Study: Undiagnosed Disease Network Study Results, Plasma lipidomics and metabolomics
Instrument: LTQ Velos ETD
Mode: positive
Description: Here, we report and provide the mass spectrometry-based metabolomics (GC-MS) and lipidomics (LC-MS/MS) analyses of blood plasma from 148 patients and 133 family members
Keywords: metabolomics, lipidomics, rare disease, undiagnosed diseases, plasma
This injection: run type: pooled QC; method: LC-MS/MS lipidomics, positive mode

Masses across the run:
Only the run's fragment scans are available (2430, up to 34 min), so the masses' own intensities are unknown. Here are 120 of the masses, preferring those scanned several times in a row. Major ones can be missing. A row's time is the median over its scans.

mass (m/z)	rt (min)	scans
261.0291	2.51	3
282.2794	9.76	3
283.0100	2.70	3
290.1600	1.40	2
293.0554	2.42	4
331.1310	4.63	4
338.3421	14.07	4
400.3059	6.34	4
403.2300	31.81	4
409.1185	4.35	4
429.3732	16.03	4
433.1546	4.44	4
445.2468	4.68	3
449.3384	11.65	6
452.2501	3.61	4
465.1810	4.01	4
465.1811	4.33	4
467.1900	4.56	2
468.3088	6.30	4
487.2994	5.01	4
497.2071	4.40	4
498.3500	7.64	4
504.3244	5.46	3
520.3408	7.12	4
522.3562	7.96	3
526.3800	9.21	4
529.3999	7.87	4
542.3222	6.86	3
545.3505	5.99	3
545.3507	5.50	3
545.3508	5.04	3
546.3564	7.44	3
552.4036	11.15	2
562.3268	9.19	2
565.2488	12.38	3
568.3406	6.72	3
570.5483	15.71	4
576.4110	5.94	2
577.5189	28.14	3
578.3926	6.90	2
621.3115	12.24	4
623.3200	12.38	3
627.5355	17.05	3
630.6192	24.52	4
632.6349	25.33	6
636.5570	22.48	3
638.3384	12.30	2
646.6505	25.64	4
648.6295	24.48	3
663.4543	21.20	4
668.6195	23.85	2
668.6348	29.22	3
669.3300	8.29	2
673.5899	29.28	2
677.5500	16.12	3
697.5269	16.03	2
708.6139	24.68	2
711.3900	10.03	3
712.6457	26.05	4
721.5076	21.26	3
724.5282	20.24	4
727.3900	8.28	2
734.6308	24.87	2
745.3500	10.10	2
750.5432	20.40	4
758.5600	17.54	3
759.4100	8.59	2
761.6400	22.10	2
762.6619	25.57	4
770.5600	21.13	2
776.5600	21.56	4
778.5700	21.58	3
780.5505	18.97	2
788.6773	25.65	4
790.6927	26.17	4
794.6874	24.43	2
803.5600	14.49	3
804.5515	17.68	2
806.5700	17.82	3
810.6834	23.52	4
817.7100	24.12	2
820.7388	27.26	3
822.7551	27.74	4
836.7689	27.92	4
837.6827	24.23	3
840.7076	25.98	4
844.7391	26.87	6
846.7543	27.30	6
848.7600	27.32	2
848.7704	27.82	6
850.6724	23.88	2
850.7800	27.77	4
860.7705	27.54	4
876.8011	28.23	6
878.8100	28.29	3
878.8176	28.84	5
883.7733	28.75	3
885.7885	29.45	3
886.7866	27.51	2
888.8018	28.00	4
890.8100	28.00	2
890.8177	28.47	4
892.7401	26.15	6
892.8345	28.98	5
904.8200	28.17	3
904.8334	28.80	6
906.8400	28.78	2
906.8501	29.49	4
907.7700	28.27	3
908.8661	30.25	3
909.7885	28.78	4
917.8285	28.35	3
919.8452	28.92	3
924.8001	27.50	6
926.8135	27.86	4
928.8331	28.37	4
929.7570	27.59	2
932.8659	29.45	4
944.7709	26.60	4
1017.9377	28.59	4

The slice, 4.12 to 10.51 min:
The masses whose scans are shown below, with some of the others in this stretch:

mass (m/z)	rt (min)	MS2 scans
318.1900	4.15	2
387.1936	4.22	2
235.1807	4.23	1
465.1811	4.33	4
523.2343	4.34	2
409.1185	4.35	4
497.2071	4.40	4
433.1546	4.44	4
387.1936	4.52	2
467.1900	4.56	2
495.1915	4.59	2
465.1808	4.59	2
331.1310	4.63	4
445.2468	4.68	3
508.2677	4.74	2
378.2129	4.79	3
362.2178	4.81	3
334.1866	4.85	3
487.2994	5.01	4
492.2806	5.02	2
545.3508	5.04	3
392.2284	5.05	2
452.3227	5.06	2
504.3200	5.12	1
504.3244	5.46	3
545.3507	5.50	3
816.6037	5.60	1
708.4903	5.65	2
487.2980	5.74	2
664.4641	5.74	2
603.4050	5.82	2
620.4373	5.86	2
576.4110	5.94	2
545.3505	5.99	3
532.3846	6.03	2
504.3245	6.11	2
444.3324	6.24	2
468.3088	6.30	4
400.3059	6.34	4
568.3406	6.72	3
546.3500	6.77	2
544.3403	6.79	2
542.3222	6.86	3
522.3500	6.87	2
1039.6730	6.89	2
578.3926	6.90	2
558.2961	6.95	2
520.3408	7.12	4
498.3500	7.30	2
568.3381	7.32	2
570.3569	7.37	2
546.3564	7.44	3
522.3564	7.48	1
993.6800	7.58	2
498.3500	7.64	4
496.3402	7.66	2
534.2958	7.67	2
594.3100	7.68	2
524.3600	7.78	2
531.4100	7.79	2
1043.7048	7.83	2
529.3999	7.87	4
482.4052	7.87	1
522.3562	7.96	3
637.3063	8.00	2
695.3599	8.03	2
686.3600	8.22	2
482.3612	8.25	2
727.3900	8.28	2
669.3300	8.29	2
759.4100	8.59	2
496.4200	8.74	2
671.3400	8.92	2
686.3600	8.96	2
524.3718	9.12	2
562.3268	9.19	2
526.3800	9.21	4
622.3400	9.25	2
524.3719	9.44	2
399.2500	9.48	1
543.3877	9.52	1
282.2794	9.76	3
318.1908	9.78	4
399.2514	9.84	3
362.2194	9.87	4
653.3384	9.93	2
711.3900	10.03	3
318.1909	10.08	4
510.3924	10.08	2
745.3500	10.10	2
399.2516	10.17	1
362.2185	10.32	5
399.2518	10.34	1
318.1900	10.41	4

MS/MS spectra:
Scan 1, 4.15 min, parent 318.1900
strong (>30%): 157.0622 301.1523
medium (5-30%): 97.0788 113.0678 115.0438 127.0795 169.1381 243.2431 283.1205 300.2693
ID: The ion is C15H28NO6+. A better scan would help confirm this.

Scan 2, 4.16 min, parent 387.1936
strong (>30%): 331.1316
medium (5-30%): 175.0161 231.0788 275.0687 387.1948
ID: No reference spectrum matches. Candidate ion formulas, none certain: C19H32O6P+ 0.55; C24H28NaO3+ 0.09. The first would be C19H31O6P as [M+H]+. Assuming C19H32O6P+: fragments: 331.1316 C15H24O6P+, 275.0687 C11H16O6P+, 231.0788 C10H16O4P+, 175.0161 C6H8O4P+. Precursor loses C4H8 to 331.1316.

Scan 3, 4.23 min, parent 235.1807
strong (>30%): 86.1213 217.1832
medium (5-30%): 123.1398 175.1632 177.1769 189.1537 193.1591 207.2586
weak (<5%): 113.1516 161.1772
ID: Best ion formula, uncertain: C14H23N2O+. A better scan would help confirm this. Some main peaks are unassigned, so the spectrum may be mixed.

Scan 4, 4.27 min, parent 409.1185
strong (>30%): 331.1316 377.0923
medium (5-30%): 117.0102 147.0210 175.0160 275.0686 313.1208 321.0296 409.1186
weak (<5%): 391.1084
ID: Reads as metal adduct ion. (p = 0.80)

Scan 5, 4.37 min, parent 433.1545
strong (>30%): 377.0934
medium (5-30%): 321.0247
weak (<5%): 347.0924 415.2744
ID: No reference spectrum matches. Candidate ion formulas, none certain: C20H25N4O5S+ 0.26. Precursor loses C4H8 to 377.0934.

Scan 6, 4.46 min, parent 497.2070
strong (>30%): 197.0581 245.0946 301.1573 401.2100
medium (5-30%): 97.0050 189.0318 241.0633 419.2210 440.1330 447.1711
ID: Probably not a sample metabolite as such: calcium adduct ion, CaC18H39N3O8S+. (p = 0.51)

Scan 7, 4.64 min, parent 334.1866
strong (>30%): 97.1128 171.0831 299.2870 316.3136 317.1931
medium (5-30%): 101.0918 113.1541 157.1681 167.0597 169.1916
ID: The ion is C15H28NO7+. A better scan would help confirm this. Some main peaks are unassigned, so the spectrum may be mixed.

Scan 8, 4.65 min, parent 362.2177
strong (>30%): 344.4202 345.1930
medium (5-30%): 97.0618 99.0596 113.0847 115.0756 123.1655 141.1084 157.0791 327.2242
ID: The ion is C17H32NO7+. A better scan would help confirm this.

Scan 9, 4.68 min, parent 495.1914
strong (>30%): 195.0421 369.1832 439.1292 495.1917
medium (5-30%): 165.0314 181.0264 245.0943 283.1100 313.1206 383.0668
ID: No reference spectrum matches. Candidate ion formulas, none certain: C21H37O9P2+ 0.78. The first would be C21H36O9P2 as [M+H]+. Assuming C21H37O9P2+: assigned ions: 439.1292 C17H29O9P2+, 383.0668 C13H21O9P2+, 369.1832 C19H30O5P+, 313.1206 C15H22O5P+, 283.1100 C14H20O4P+, 245.0943 C11H18O4P+, 195.0421 C6H12O5P+, 181.0264 C5H10O5P+, 165.0314 C5H10O4P+. Precursor loses C4H8 to 439.1292.

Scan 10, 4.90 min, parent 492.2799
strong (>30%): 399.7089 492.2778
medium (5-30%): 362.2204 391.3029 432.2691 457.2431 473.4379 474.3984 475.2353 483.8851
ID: The ion is C23H42NO10+. A better scan would help confirm this. Some main peaks are unassigned, so the spectrum may be mixed.

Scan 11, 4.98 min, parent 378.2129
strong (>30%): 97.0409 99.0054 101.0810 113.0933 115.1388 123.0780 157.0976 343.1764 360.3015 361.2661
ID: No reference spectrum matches. No confident formula. Precursor loses H2O + NH3 to 343.1764. Low-mass fragments fit 157.0976 C7H13N2O2+.

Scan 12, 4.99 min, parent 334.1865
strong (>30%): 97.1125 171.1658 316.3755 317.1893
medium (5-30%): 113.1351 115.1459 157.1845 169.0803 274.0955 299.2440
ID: The ion is C15H28NO7+. A better scan would help confirm this. Some main peaks are unassigned, so the spectrum may be mixed.

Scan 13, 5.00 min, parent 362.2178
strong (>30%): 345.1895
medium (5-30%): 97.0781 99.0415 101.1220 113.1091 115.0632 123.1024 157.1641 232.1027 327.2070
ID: The ion is C17H32NO7+. A better scan would help confirm this.

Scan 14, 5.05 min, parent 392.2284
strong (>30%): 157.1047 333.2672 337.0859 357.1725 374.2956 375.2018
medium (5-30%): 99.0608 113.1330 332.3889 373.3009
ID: Best ion formula, uncertain: C18H34NO8+. A better scan would help confirm this.

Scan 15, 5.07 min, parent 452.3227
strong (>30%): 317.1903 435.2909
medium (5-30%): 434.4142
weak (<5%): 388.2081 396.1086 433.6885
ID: The ion is C22H46NO8+. A better scan would help confirm this.

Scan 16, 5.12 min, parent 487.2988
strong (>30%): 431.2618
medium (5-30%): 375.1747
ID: The ion is C29H44O4P+. A better scan would help confirm this. Some main peaks are unassigned, so the spectrum may be mixed.

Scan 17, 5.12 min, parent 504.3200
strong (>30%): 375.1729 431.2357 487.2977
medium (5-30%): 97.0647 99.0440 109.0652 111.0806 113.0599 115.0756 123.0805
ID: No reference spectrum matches. No confident formula. Low-mass fragments fit 123.0805 C8H11O+, 115.0756 C6H11O2+, 113.0599 C6H9O2+, 111.0806 C7H11O+, 109.0652 C7H9O+.

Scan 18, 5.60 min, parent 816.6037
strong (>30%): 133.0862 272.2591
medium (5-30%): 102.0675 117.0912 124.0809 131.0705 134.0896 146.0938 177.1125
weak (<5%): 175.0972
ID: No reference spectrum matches. No confident formula. Low-mass fragments fit 133.0862 C6H13O3+, 131.0705 C6H11O3+, 117.0912 C6H13O2+. Often a marker: 133.0862 (polyethylene glycol unit); isomers are possible.

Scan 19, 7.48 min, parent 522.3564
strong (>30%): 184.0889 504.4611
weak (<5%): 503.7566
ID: Best ion formula, uncertain: C26H53NO7P+. A better scan would help confirm this. (p = 0.71)

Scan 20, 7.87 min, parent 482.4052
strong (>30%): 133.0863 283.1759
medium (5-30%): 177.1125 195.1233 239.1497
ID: Ion C25H56NO7+, likely [M+NH4]+ of C25H52O7; structure open. (p = 0.90). Class: Organooxygen compounds.
Peaks:
195.1233 C8H19O5+
239.1497 C10H23O6+
283.1759 C12H27O7+
Chance of each structure for C25H52O7 [M+NH4]+:
CCCCCCCCCCCCCOCCOCCOCCOCCOCCOCCO, p=0.24
CCCCCCCCCCCC(C)OCCOCCOCCOCCOCCOCCO (in silico), p=0.08
other, p=0.68

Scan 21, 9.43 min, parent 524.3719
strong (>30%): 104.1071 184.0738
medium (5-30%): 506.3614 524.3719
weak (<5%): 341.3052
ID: Lipid: LPC 18:0 (C26H54NO7P, [M+H]+).
Peaks:
104.1071 C5H14NO+
184.0738 C5H15NO4P+
506.3614 C26H53NO6P+ (H2O lost)
524.3719 precursor

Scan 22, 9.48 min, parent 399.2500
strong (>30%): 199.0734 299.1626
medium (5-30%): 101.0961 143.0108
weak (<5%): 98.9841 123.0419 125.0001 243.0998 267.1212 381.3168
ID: Tentative: Tri(butoxyethyl)phosphate (C18H39O7P, [M+H]+), CCCCOCCOP(=O)(OCCOCCCC)OCCOCCCC, or a close isomer. Belongs to Organic acids and derivatives > Organic phosphoric acids and derivatives.
Peaks:
98.9841 H4O4P+
101.0961 C6H13O+
125.0001 C2H6O4P+
143.0108 C2H8O5P+
199.0734 C6H16O5P+
243.0998 C8H20O6P+
299.1626 C12H28O6P+

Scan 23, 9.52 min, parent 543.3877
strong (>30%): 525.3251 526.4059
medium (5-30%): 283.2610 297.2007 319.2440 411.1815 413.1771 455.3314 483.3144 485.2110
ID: Best ion formula, uncertain: C28H56NaO8+. This ion alone may not settle the call.

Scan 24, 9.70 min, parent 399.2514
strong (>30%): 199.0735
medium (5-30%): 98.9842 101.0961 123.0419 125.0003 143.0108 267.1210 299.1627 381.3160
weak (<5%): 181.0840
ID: [M+H]+ of C18H39O7P. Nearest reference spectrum Tri(butoxyethyl)phosphate, CCCCOCCOP(=O)(OCCOCCCC)OCCOCCCC; the fit is partial, so an isomer is as likely. Class: Organic phosphoric acids and derivatives.
Peaks:
125.0003 C2H6O4P+
143.0108 C2H8O5P+
199.0735 C6H16O5P+
299.1627 C12H28O6P+

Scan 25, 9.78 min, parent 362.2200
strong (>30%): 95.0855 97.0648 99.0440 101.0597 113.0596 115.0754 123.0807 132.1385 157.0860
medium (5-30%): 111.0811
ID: The ion is C17H32NO7+. (p = 0.97).
Peaks:
95.0855 C7H11+
97.0648 C6H9O+
99.0440 C5H7O2+
101.0597 C5H9O2+
111.0811 C7H11O+
113.0596 C6H9O2+
115.0754 C6H11O2+
123.0807 C8H11O+
157.0860 C8H13O3+

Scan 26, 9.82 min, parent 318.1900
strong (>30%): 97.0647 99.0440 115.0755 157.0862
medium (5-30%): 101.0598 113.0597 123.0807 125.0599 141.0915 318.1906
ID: Ion C15H28NO6+, likely [M+NH4]+ of C15H24O6; structure open. (p = 0.93).
Peaks:
97.0647 C6H9O+
99.0440 C5H7O2+
101.0598 C5H9O2+
113.0597 C6H9O2+
115.0755 C6H11O2+
123.0807 C8H11O+
125.0599 C7H9O2+
141.0915 C8H13O2+
157.0862 C8H13O3+
318.1906 precursor

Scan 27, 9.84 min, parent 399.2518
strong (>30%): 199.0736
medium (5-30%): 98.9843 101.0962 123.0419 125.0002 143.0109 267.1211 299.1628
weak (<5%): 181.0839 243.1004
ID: C18H39O7P, [M+H]+: Tri(butoxyethyl)phosphate or an isomer (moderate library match). CCCCOCCOP(=O)(OCCOCCCC)OCCOCCCC. Belongs to Organic acids and derivatives > Organic phosphoric acids and derivatives.
Peaks:
98.9843 H4O4P+
101.0962 C6H13O+
125.0002 C2H6O4P+
143.0109 C2H8O5P+
199.0736 C6H16O5P+
243.1004 C8H20O6P+
299.1628 C12H28O6P+

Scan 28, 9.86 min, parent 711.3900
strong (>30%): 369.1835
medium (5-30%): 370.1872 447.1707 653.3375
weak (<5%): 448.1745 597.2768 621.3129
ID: Level 4: C38H47FN10O3 | [M+H]+.
Peaks:
621.3129 C35H38FN8O2+ (C3H10N2O lost)
653.3375 C36H42FN8O3+ (C2H6N2 lost)

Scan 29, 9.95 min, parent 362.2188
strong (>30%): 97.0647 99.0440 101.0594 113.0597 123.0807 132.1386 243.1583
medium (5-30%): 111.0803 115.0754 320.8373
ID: The ion is C17H32NO7+. (p = 0.97).
Peaks:
97.0647 C6H9O+
99.0440 C5H7O2+
101.0594 C5H9O2+
111.0803 C7H11O+
113.0597 C6H9O2+
115.0754 C6H11O2+
123.0807 C8H11O+

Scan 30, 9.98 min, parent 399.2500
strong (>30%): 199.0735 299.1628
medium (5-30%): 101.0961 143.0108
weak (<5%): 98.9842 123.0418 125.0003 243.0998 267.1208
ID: Tri(butoxyethyl)phosphate, C18H39O7P, [M+H]+, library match (level 2). SMILES CCCCOCCOP(=O)(OCCOCCCC)OCCOCCCC. (Organic phosphoric acids and derivatives).
Peaks:
98.9842 H4O4P+
101.0961 C6H13O+ (piece *CCOCCCC)
125.0003 C2H6O4P+
143.0108 C2H8O5P+
199.0735 C6H16O5P+
243.0998 C8H20O6P+
299.1628 C12H28O6P+ (piece *OP(=O)(OCCOCCCC)OCCOCCCC)

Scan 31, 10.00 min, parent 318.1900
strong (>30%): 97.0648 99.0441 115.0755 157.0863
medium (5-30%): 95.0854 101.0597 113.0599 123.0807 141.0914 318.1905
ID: Ion C15H28NO6+, likely [M+NH4]+ of C15H24O6; structure open. (p = 0.93).
Peaks:
95.0854 C7H11+
97.0648 C6H9O+
99.0441 C5H7O2+
101.0597 C5H9O2+
113.0599 C6H9O2+
115.0755 C6H11O2+
123.0807 C8H11O+
141.0914 C8H13O2+
157.0863 C8H13O3+
318.1905 precursor

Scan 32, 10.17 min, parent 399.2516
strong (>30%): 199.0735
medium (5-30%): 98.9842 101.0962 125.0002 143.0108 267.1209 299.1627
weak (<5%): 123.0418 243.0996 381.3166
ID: C18H39O7P, [M+H]+: Tri(butoxyethyl)phosphate or an isomer (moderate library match). CCCCOCCOP(=O)(OCCOCCCC)OCCOCCCC. Class: Organic acids and derivatives > Organic phosphoric acids and derivatives.
Peaks:
98.9842 H4O4P+
101.0962 C6H13O+
125.0002 C2H6O4P+
143.0108 C2H8O5P+
199.0735 C6H16O5P+
243.0996 C8H20O6P+
299.1627 C12H28O6P+

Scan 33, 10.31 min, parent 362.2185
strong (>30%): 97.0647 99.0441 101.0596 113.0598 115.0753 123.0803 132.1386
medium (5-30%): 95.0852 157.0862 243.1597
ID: The ion is C17H32NO7+. (p = 0.97).
Peaks:
95.0852 C7H11+
97.0647 C6H9O+
99.0441 C5H7O2+
101.0596 C5H9O2+
113.0598 C6H9O2+
115.0753 C6H11O2+
123.0803 C8H11O+
157.0862 C8H13O3+
243.1597 C13H23O4+

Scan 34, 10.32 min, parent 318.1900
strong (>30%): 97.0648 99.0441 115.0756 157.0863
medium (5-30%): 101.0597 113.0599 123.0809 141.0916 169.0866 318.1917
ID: Ion C15H28NO6+, likely [M+NH4]+ of C15H24O6; structure open. (p = 0.93).
Peaks:
97.0648 C6H9O+
99.0441 C5H7O2+
101.0597 C5H9O2+
113.0599 C6H9O2+
115.0756 C6H11O2+
123.0809 C8H11O+
141.0916 C8H13O2+
157.0863 C8H13O3+
169.0866 C9H13O3+
318.1917 precursor

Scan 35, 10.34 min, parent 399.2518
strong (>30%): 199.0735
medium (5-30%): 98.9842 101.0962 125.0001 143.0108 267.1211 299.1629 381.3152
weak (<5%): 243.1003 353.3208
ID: Tentative: Tri(butoxyethyl)phosphate (C18H39O7P, [M+H]+), CCCCOCCOP(=O)(OCCOCCCC)OCCOCCCC, or a close isomer. Class: Organic acids and derivatives > Organic phosphoric acids and derivatives.
Peaks:
98.9842 H4O4P+
101.0962 C6H13O+
125.0001 C2H6O4P+
143.0108 C2H8O5P+
199.0735 C6H16O5P+
243.1003 C8H20O6P+
299.1629 C12H28O6P+

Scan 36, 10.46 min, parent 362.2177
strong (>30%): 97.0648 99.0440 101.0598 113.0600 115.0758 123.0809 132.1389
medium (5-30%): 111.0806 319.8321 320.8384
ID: The ion is C17H32NO7+. (p = 0.97).
Peaks:
97.0648 C6H9O+
99.0440 C5H7O2+
101.0598 C5H9O2+
111.0806 C7H11O+
113.0600 C6H9O2+
115.0758 C6H11O2+
123.0809 C8H11O+

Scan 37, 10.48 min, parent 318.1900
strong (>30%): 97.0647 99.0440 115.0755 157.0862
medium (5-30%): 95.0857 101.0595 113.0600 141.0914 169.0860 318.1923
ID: Ion C15H28NO6+, likely [M+NH4]+ of C15H24O6; structure open. (p = 0.93).
Peaks:
95.0857 C7H11+
97.0647 C6H9O+
99.0440 C5H7O2+
101.0595 C5H9O2+
113.0600 C6H9O2+
115.0755 C6H11O2+
141.0914 C8H13O2+
157.0862 C8H13O3+
169.0860 C9H13O3+
318.1923 precursor

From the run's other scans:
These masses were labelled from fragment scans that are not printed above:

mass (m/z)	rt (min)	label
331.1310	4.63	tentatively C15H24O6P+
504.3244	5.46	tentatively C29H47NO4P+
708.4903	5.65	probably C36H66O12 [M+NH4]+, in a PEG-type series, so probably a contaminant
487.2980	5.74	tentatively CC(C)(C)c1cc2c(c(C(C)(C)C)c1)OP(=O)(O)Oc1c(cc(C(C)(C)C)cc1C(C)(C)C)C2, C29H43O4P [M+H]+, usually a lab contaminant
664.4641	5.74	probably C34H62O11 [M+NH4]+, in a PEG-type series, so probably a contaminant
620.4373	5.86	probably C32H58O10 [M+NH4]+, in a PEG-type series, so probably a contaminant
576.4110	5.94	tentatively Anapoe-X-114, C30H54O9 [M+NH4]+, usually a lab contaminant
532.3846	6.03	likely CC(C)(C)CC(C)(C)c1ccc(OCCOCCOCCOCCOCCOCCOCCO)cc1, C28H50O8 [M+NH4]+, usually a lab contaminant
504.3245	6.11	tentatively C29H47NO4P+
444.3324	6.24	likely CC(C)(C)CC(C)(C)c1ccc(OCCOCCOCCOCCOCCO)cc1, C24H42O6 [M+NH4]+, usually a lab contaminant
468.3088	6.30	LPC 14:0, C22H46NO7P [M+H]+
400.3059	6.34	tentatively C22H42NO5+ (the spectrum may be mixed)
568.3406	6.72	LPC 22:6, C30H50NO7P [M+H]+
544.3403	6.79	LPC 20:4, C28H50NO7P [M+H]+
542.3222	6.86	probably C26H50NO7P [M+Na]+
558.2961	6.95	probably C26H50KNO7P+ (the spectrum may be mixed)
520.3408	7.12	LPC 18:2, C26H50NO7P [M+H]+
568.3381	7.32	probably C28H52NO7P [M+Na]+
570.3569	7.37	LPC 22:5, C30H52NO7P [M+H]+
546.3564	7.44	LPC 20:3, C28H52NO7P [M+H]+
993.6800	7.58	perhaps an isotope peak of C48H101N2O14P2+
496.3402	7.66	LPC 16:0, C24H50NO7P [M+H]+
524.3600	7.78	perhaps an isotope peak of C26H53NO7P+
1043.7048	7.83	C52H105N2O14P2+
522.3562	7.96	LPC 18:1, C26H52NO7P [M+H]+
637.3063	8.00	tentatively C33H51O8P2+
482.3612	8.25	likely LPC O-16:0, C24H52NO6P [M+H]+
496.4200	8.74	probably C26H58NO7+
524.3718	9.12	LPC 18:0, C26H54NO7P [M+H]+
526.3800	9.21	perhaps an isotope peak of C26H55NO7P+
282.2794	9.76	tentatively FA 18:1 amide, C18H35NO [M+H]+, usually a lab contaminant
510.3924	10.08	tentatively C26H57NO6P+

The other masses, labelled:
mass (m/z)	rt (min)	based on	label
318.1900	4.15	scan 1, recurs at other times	probably C15H28NO6+ (perhaps background, or a peak's tail)
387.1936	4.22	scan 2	unknown
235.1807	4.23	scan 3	tentatively C14H23N2O+ (the spectrum may be mixed)
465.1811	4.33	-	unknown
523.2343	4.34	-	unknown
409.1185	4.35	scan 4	probably a metal adduct ion
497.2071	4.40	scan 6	probably a calcium adduct ion
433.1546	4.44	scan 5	unknown
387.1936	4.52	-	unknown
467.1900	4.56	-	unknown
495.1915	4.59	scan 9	unknown
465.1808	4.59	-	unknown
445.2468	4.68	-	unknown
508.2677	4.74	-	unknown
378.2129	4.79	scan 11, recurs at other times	unknown (perhaps background, or a peak's tail)
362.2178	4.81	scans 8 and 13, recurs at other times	probably C17H32NO7+ (perhaps background, or a peak's tail)
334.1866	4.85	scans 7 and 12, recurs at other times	probably C15H28NO7+ (the spectrum may be mixed) (perhaps background, or a peak's tail)
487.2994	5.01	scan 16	probably C29H44O4P+ (the spectrum may be mixed)
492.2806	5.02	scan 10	probably C23H42NO10+ (the spectrum may be mixed)
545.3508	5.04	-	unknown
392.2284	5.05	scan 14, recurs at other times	tentatively C18H34NO8+ (perhaps background, or a peak's tail)
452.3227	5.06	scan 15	probably C22H46NO8+
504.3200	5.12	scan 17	unknown
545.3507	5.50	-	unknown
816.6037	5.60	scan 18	unknown
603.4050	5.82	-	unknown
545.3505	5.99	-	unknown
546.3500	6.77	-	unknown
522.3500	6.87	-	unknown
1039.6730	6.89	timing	probably [2M+H]+ of the molecule that gives 542.3222 (C26H50NO7P)
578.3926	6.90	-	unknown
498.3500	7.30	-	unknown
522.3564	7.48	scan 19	tentatively C26H53NO7P+
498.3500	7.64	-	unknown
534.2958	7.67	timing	probably [M+K]+ of the molecule that gives 496.3402 (LPC 16:0)
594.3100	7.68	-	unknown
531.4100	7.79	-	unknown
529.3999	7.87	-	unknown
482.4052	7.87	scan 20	probably C25H52O7 [M+NH4]+
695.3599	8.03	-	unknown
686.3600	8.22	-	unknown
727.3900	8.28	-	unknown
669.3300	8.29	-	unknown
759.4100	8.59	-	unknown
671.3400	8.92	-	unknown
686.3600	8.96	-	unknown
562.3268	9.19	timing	probably [M+K]+ of the molecule that gives 524.3718 (LPC 18:0)
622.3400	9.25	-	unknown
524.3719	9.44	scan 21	LPC 18:0, C26H54NO7P [M+H]+
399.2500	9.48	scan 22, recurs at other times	tentatively Tri(butoxyethyl)phosphate or an isomer, C18H39O7P [M+H]+, usually a lab contaminant (perhaps background, or a peak's tail)
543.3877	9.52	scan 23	tentatively C28H56NaO8+
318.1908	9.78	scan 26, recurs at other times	probably C15H24O6 [M+NH4]+ (perhaps background, or a peak's tail)
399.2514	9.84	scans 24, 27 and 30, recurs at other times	putatively Tri(butoxyethyl)phosphate, C18H39O7P [M+H]+, usually a lab contaminant (perhaps background, or a peak's tail)
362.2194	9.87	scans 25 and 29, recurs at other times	C17H32NO7+ (perhaps background, or a peak's tail)
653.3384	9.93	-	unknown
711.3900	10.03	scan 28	probably C38H47FN10O3 [M+H]+
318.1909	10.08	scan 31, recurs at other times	probably C15H24O6 [M+NH4]+ (perhaps background, or a peak's tail)
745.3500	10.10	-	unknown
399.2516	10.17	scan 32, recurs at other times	tentatively Tri(butoxyethyl)phosphate or an isomer, C18H39O7P [M+H]+, usually a lab contaminant (perhaps background, or a peak's tail)
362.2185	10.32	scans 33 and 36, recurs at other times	C17H32NO7+ (perhaps background, or a peak's tail)
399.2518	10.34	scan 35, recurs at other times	tentatively Tri(butoxyethyl)phosphate or an isomer, C18H39O7P [M+H]+, usually a lab contaminant (perhaps background, or a peak's tail)
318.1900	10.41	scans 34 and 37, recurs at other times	probably C15H24O6 [M+NH4]+ (perhaps background, or a peak's tail)

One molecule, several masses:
- At 6.86 min, 2 masses probably come from one molecule, C26H50NO7P: 542.3222 [M+Na]+ and 1039.6730 [2M+H]+.
- At 7.66 min, 2 masses probably come from one molecule, LPC 16:0 (C24H50NO7P): 496.3402 [M+H]+ and 534.2958 [M+K]+.
- At 9.12 min, 2 masses probably come from one molecule, LPC 18:0 (C26H54NO7P): 524.3718 [M+H]+ and 562.3268 [M+K]+.